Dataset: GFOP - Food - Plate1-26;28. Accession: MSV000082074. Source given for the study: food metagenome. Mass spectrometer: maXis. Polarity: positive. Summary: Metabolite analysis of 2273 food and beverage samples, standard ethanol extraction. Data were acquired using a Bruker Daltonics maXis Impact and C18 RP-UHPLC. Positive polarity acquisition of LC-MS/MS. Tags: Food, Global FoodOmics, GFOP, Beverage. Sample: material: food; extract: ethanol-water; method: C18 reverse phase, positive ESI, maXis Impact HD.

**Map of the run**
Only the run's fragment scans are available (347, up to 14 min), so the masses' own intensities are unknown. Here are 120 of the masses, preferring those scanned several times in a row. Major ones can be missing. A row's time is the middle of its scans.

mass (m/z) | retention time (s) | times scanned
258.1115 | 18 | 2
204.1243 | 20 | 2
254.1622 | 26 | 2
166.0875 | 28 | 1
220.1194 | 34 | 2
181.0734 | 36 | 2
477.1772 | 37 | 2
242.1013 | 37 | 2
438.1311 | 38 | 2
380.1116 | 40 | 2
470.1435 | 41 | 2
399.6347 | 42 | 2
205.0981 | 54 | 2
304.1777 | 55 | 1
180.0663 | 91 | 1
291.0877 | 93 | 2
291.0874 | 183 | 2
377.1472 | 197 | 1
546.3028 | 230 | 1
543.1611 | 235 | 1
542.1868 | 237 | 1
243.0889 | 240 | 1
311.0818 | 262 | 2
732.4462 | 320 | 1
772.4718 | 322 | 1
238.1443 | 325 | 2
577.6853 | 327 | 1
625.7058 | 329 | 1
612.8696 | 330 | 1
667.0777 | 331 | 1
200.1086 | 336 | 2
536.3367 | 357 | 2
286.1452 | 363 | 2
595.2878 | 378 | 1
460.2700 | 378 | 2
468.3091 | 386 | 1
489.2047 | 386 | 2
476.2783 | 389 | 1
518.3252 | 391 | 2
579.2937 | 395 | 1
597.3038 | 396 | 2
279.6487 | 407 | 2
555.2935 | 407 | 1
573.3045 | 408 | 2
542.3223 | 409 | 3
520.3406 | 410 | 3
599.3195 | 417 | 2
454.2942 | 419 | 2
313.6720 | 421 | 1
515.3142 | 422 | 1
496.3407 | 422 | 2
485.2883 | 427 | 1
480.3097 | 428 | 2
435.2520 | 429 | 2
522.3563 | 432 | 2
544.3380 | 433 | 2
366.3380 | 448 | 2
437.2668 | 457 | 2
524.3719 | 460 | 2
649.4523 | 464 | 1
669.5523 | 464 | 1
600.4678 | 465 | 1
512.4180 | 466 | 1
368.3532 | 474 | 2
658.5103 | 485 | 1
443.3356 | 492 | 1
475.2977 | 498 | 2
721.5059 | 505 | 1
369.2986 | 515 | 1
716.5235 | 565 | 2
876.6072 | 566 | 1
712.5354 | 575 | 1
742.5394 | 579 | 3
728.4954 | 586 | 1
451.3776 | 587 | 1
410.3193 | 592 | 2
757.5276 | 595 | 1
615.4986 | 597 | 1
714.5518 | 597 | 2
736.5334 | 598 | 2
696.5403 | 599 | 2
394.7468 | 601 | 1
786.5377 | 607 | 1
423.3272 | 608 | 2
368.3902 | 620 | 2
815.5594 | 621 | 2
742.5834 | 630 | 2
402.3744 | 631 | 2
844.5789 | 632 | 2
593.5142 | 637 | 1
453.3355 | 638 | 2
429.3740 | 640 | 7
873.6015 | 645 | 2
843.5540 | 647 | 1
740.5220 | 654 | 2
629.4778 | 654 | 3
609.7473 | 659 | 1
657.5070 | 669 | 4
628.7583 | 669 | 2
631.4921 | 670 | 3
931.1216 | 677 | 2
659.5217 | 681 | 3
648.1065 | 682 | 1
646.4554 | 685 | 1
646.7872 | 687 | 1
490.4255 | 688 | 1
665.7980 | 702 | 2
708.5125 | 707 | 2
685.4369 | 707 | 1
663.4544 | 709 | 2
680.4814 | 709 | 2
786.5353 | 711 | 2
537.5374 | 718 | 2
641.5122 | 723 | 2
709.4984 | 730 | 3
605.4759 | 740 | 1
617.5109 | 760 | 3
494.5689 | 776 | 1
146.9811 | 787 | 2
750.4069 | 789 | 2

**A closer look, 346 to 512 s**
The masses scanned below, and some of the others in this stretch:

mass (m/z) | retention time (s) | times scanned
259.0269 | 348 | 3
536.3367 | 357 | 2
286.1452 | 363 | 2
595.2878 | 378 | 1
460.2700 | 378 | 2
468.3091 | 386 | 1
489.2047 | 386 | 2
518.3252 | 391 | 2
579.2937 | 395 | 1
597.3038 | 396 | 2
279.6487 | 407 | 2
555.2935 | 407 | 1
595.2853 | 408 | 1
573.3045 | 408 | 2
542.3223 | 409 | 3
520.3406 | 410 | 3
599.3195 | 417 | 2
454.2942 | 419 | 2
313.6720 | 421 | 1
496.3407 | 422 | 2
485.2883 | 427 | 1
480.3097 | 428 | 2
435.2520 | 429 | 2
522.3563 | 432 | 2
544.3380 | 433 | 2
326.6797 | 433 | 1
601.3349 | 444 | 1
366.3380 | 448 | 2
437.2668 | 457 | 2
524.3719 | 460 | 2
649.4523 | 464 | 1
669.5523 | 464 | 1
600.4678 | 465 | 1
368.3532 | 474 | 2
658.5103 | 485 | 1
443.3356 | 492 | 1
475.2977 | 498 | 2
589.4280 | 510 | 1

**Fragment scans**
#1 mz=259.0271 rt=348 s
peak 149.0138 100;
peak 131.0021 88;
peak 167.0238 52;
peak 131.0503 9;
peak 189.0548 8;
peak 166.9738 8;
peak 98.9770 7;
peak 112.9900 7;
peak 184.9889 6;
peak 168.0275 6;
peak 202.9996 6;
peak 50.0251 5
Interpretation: Reads as metal adduct ion. Confidence 0.82.

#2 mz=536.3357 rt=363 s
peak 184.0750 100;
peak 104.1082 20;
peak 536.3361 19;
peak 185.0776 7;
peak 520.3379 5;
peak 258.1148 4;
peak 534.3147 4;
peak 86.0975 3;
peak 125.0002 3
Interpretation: Tentatively the lipid LPC 18:2;O (C26H50NO8P, [M+H]+). Confidence 0.93.
Fragment ions:
104.1082: C5H14NO+
184.0750: C5H15NO4P+
258.1148: C15H16NO3+
536.3361: C26H51NO8P+ precursor

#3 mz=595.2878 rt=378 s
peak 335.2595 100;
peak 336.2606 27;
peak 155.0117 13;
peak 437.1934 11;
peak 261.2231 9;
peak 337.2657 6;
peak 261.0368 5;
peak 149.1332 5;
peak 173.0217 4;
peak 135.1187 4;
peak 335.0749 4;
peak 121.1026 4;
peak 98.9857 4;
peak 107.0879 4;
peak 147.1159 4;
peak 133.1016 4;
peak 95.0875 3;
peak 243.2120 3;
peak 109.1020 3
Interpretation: Likely the lipid LPI 18:3 (C27H47O12P, [M+H]+). Confidence 0.78.
Fragment ions:
98.9857: H4O4P+
121.1026: C9H13+
135.1187: C10H15+
149.1332: C11H17+
155.0117: C3H8O5P+
173.0217: C3H10O6P+
261.2231: C18H29O+
335.0749: C9H20O11P+
335.2595: C21H35O3+
437.1934: C19H34O9P+

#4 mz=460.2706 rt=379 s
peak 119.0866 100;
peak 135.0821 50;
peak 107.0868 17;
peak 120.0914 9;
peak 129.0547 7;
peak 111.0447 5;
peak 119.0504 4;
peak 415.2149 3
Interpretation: Best ion formula, uncertain: C26H38NO6+. This scan alone may not settle the call. Confidence 0.70.
Fragment ions:
107.0868: C8H11+
111.0447: C6H7O2+
119.0866: C9H11+
129.0547: C6H9O3+
135.0821: C9H11O+

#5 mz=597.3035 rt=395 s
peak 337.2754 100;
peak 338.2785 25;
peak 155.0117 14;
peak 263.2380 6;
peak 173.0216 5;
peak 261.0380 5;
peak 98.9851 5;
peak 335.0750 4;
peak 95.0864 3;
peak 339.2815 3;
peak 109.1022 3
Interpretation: Tentatively the lipid LPI 18:2 (C27H49O12P, [M+H]+). Confidence 0.67.
Fragment ions:
98.9851: H4O4P+
155.0117: C3H8O5P+
173.0216: C3H10O6P+
263.2380: C18H31O+
335.0750: C9H20O11P+
337.2754: C21H37O3+

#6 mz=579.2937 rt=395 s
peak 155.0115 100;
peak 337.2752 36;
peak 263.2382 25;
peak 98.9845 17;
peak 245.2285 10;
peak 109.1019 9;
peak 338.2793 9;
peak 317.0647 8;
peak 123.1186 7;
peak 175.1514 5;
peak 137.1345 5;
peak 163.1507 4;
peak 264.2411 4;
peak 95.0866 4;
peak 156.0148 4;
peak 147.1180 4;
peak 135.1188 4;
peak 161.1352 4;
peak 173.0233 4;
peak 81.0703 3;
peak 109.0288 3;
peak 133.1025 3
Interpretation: Elutes with scan 5, and together they fit one molecule, C27H49O12P, as [M+H]+ there and [M+H-H2O]+ here. So this ion is probably C27H48O11P+.
Fragment ions:
95.0866: C7H11+
98.9845: H4O4P+
109.1019: C8H13+
123.1186: C9H15+
137.1345: C10H17+
155.0115: C3H8O5P+
163.1507: C12H19+
245.2285: C18H29+
263.2382: C18H31O+
337.2752: C21H37O3+

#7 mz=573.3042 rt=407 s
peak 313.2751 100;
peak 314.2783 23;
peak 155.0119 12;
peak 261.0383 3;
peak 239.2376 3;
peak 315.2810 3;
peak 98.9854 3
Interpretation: Likely the lipid LPI 16:0 (C25H49O12P, [M+H]+). Confidence 0.90.
Fragment ions:
155.0119: C3H8O5P+
313.2751: C19H37O3+

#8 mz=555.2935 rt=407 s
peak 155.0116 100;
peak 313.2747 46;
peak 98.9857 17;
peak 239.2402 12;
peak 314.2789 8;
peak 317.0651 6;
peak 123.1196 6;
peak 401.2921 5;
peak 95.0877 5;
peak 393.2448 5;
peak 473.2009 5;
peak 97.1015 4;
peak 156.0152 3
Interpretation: Appears at about the same time as scan 7, and together they fit one molecule, C25H49O12P, as [M+H]+ there and [M+H-H2O]+ here. Likely the lipid LPI 16:0 (C25H49O12P, [M+H-H2O]+). Confidence 0.74.
Fragment ions:
95.0877: C7H11+
97.1015: C7H13+
98.9857: H4O4P+
155.0116: C3H8O5P+
239.2402: C16H31O+
313.2747: C19H37O3+
317.0651: C9H18O10P+
393.2448: C19H38O6P+
401.2921: C22H41O6+

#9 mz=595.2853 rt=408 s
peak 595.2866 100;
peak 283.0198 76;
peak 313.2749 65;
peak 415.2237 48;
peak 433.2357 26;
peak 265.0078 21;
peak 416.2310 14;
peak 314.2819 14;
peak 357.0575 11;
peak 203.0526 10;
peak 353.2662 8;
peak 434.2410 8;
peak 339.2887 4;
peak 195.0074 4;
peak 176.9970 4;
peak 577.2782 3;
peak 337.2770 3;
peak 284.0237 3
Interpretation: Elutes with scan 7, and the two masses fit one molecule, C25H49O12P, as [M+H]+ there and [M+Na]+ here. Likely the lipid LPI 16:0 (C25H49O12P, [M+Na]+). Confidence 0.83.
Fragment ions:
313.2749: C19H37O3+
339.2887: C19H40NaO3+
357.0575: C9H19NaO11P+
415.2237: C19H37NaO6P+
433.2357: C19H39NaO7P+
577.2782: C25H47NaO11P+ (H2O lost)
595.2866: C25H49NaO12P+ precursor

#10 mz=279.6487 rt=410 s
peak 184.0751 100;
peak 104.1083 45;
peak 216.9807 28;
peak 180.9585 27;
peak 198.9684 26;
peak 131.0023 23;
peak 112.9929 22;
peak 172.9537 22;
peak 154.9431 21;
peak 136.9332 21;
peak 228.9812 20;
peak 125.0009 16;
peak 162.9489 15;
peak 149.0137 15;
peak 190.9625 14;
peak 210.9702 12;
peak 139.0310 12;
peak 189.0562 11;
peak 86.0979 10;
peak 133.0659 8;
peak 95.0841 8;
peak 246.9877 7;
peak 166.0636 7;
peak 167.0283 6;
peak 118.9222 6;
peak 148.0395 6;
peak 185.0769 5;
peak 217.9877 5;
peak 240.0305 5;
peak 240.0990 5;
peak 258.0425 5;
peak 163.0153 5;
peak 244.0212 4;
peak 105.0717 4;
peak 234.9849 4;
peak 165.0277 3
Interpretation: Formula: undetermined. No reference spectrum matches.

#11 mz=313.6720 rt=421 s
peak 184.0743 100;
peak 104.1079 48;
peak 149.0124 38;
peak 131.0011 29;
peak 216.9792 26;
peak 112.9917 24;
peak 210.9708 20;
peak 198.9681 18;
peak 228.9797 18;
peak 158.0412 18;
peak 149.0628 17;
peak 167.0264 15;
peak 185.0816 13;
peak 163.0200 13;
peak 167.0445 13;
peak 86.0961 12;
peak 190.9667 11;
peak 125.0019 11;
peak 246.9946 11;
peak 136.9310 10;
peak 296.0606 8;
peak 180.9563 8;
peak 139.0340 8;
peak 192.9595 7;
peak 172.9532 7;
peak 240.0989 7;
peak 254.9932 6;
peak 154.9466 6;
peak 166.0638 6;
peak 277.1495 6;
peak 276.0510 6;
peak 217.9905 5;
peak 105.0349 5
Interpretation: By mass alone: 104.1079 C5H14NO+, 86.0961 C5H12N+. Formula: undetermined. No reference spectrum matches.

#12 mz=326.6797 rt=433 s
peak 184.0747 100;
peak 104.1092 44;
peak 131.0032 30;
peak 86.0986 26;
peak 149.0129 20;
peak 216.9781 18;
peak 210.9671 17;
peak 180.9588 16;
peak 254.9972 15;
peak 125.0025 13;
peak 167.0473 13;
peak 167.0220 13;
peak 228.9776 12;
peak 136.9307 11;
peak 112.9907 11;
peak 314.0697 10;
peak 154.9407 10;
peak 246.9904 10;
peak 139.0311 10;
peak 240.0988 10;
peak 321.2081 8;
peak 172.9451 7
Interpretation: By mass alone: 104.1092 C5H14NO+, 86.0986 C5H12N+. Formula: undetermined. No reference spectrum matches.

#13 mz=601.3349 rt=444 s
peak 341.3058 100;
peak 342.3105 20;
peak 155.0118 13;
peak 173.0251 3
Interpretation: Likely the lipid LPI 18:0 (C27H53O12P, [M+H]+). Confidence 0.80.
Fragment ions:
155.0118: C3H8O5P+
341.3058: C21H41O3+

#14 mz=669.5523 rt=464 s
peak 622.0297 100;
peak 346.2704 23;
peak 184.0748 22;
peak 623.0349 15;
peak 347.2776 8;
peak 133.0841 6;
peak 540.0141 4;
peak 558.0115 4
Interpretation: Best ion formula, uncertain: C40H74N2NaO4+. Some main peaks are unassigned, so the spectrum may be mixed.

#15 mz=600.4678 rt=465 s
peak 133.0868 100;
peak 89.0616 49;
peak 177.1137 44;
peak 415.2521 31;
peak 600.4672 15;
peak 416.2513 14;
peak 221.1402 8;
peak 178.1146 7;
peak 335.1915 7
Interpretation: [M+NH4]+ of C30H62O10; probably Polidocanol, CCCCCCCCCCCCOCCOCCOCCOCCOCCOCCOCCOCCOCCO or a near isomer. Confidence 0.72. Likely class: Organooxygen compounds.
Fragment ions:
89.0616: C4H9O2+
133.0868: C6H13O3+
177.1137: C8H17O4+
221.1402: C10H21O5+
416.2513: C17H38NO10+
600.4672: C30H66NO10+ precursor

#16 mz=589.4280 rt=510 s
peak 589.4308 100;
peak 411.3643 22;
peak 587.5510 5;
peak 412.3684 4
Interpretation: Best ion formula, uncertain: C30H62NaO9+. This ion alone may not settle the call. Confidence 0.70.

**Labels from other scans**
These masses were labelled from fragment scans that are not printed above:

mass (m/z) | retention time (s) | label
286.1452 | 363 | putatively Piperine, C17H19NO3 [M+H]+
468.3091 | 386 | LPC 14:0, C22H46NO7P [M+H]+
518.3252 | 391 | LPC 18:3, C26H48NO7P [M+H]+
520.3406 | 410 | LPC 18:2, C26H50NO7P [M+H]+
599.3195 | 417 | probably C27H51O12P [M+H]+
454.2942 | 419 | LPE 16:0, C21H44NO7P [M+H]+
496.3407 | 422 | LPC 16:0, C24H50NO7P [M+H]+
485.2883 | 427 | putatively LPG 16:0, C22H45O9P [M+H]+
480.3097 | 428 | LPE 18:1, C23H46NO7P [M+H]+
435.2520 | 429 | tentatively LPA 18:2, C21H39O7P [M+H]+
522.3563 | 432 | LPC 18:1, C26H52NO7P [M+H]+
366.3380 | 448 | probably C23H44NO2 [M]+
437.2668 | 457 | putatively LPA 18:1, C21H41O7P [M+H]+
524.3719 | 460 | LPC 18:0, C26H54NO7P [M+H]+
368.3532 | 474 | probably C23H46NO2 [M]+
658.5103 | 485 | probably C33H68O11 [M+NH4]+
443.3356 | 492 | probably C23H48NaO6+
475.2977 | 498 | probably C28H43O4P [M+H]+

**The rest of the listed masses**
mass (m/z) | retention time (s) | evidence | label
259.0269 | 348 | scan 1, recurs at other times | probably a metal adduct ion (perhaps background, or a peak's tail)
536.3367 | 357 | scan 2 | tentatively LPC 18:2;O, C26H50NO8P [M+H]+
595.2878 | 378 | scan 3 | likely LPI 18:3, C27H47O12P [M+H]+
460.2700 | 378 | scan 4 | tentatively C26H38NO6+
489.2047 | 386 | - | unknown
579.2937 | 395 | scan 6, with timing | probably [M+H-H2O]+ of the molecule that gives 597.3038 (tentatively LPI 18:2)
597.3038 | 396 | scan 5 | tentatively LPI 18:2, C27H49O12P [M+H]+
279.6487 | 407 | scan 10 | unknown
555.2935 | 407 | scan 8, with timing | probably [M+H-H2O]+ of the molecule that gives 573.3045 (likely LPI 16:0)
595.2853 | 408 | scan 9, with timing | probably [M+Na]+ of the molecule that gives 573.3045 (likely LPI 16:0)
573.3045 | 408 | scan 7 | likely LPI 16:0, C25H49O12P [M+H]+
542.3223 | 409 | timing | probably [M+Na]+ of the molecule that gives 520.3406 (LPC 18:2)
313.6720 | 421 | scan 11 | unknown
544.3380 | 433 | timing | probably [M+Na]+ of the molecule that gives 522.3563 (LPC 18:1)
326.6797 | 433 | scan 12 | unknown
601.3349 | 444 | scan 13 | likely LPI 18:0, C27H53O12P [M+H]+
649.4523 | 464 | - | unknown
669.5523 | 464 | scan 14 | tentatively C40H74N2NaO4+ (the spectrum may be mixed)
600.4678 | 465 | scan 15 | likely Polidocanol or an isomer, C30H62O10 [M+NH4]+, usually a lab contaminant
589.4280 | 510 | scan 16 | tentatively C30H62NaO9+

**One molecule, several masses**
- At 396 s, 2 masses probably come from one molecule, tentatively LPI 18:2 (C27H49O12P): 597.3038 [M+H]+ and 579.2937 [M+H-H2O]+.
- At 408 s, 3 masses probably come from one molecule, likely LPI 16:0 (C25H49O12P): 573.3045 [M+H]+, 595.2853 [M+Na]+ and 555.2935 [M+H-H2O]+.
- At 410 s, 2 masses probably come from one molecule, LPC 18:2 (C26H50NO7P): 520.3406 [M+H]+ and 542.3223 [M+Na]+.
- At 432 s, 2 masses probably come from one molecule, LPC 18:1 (C26H52NO7P): 522.3563 [M+H]+ and 544.3380 [M+Na]+.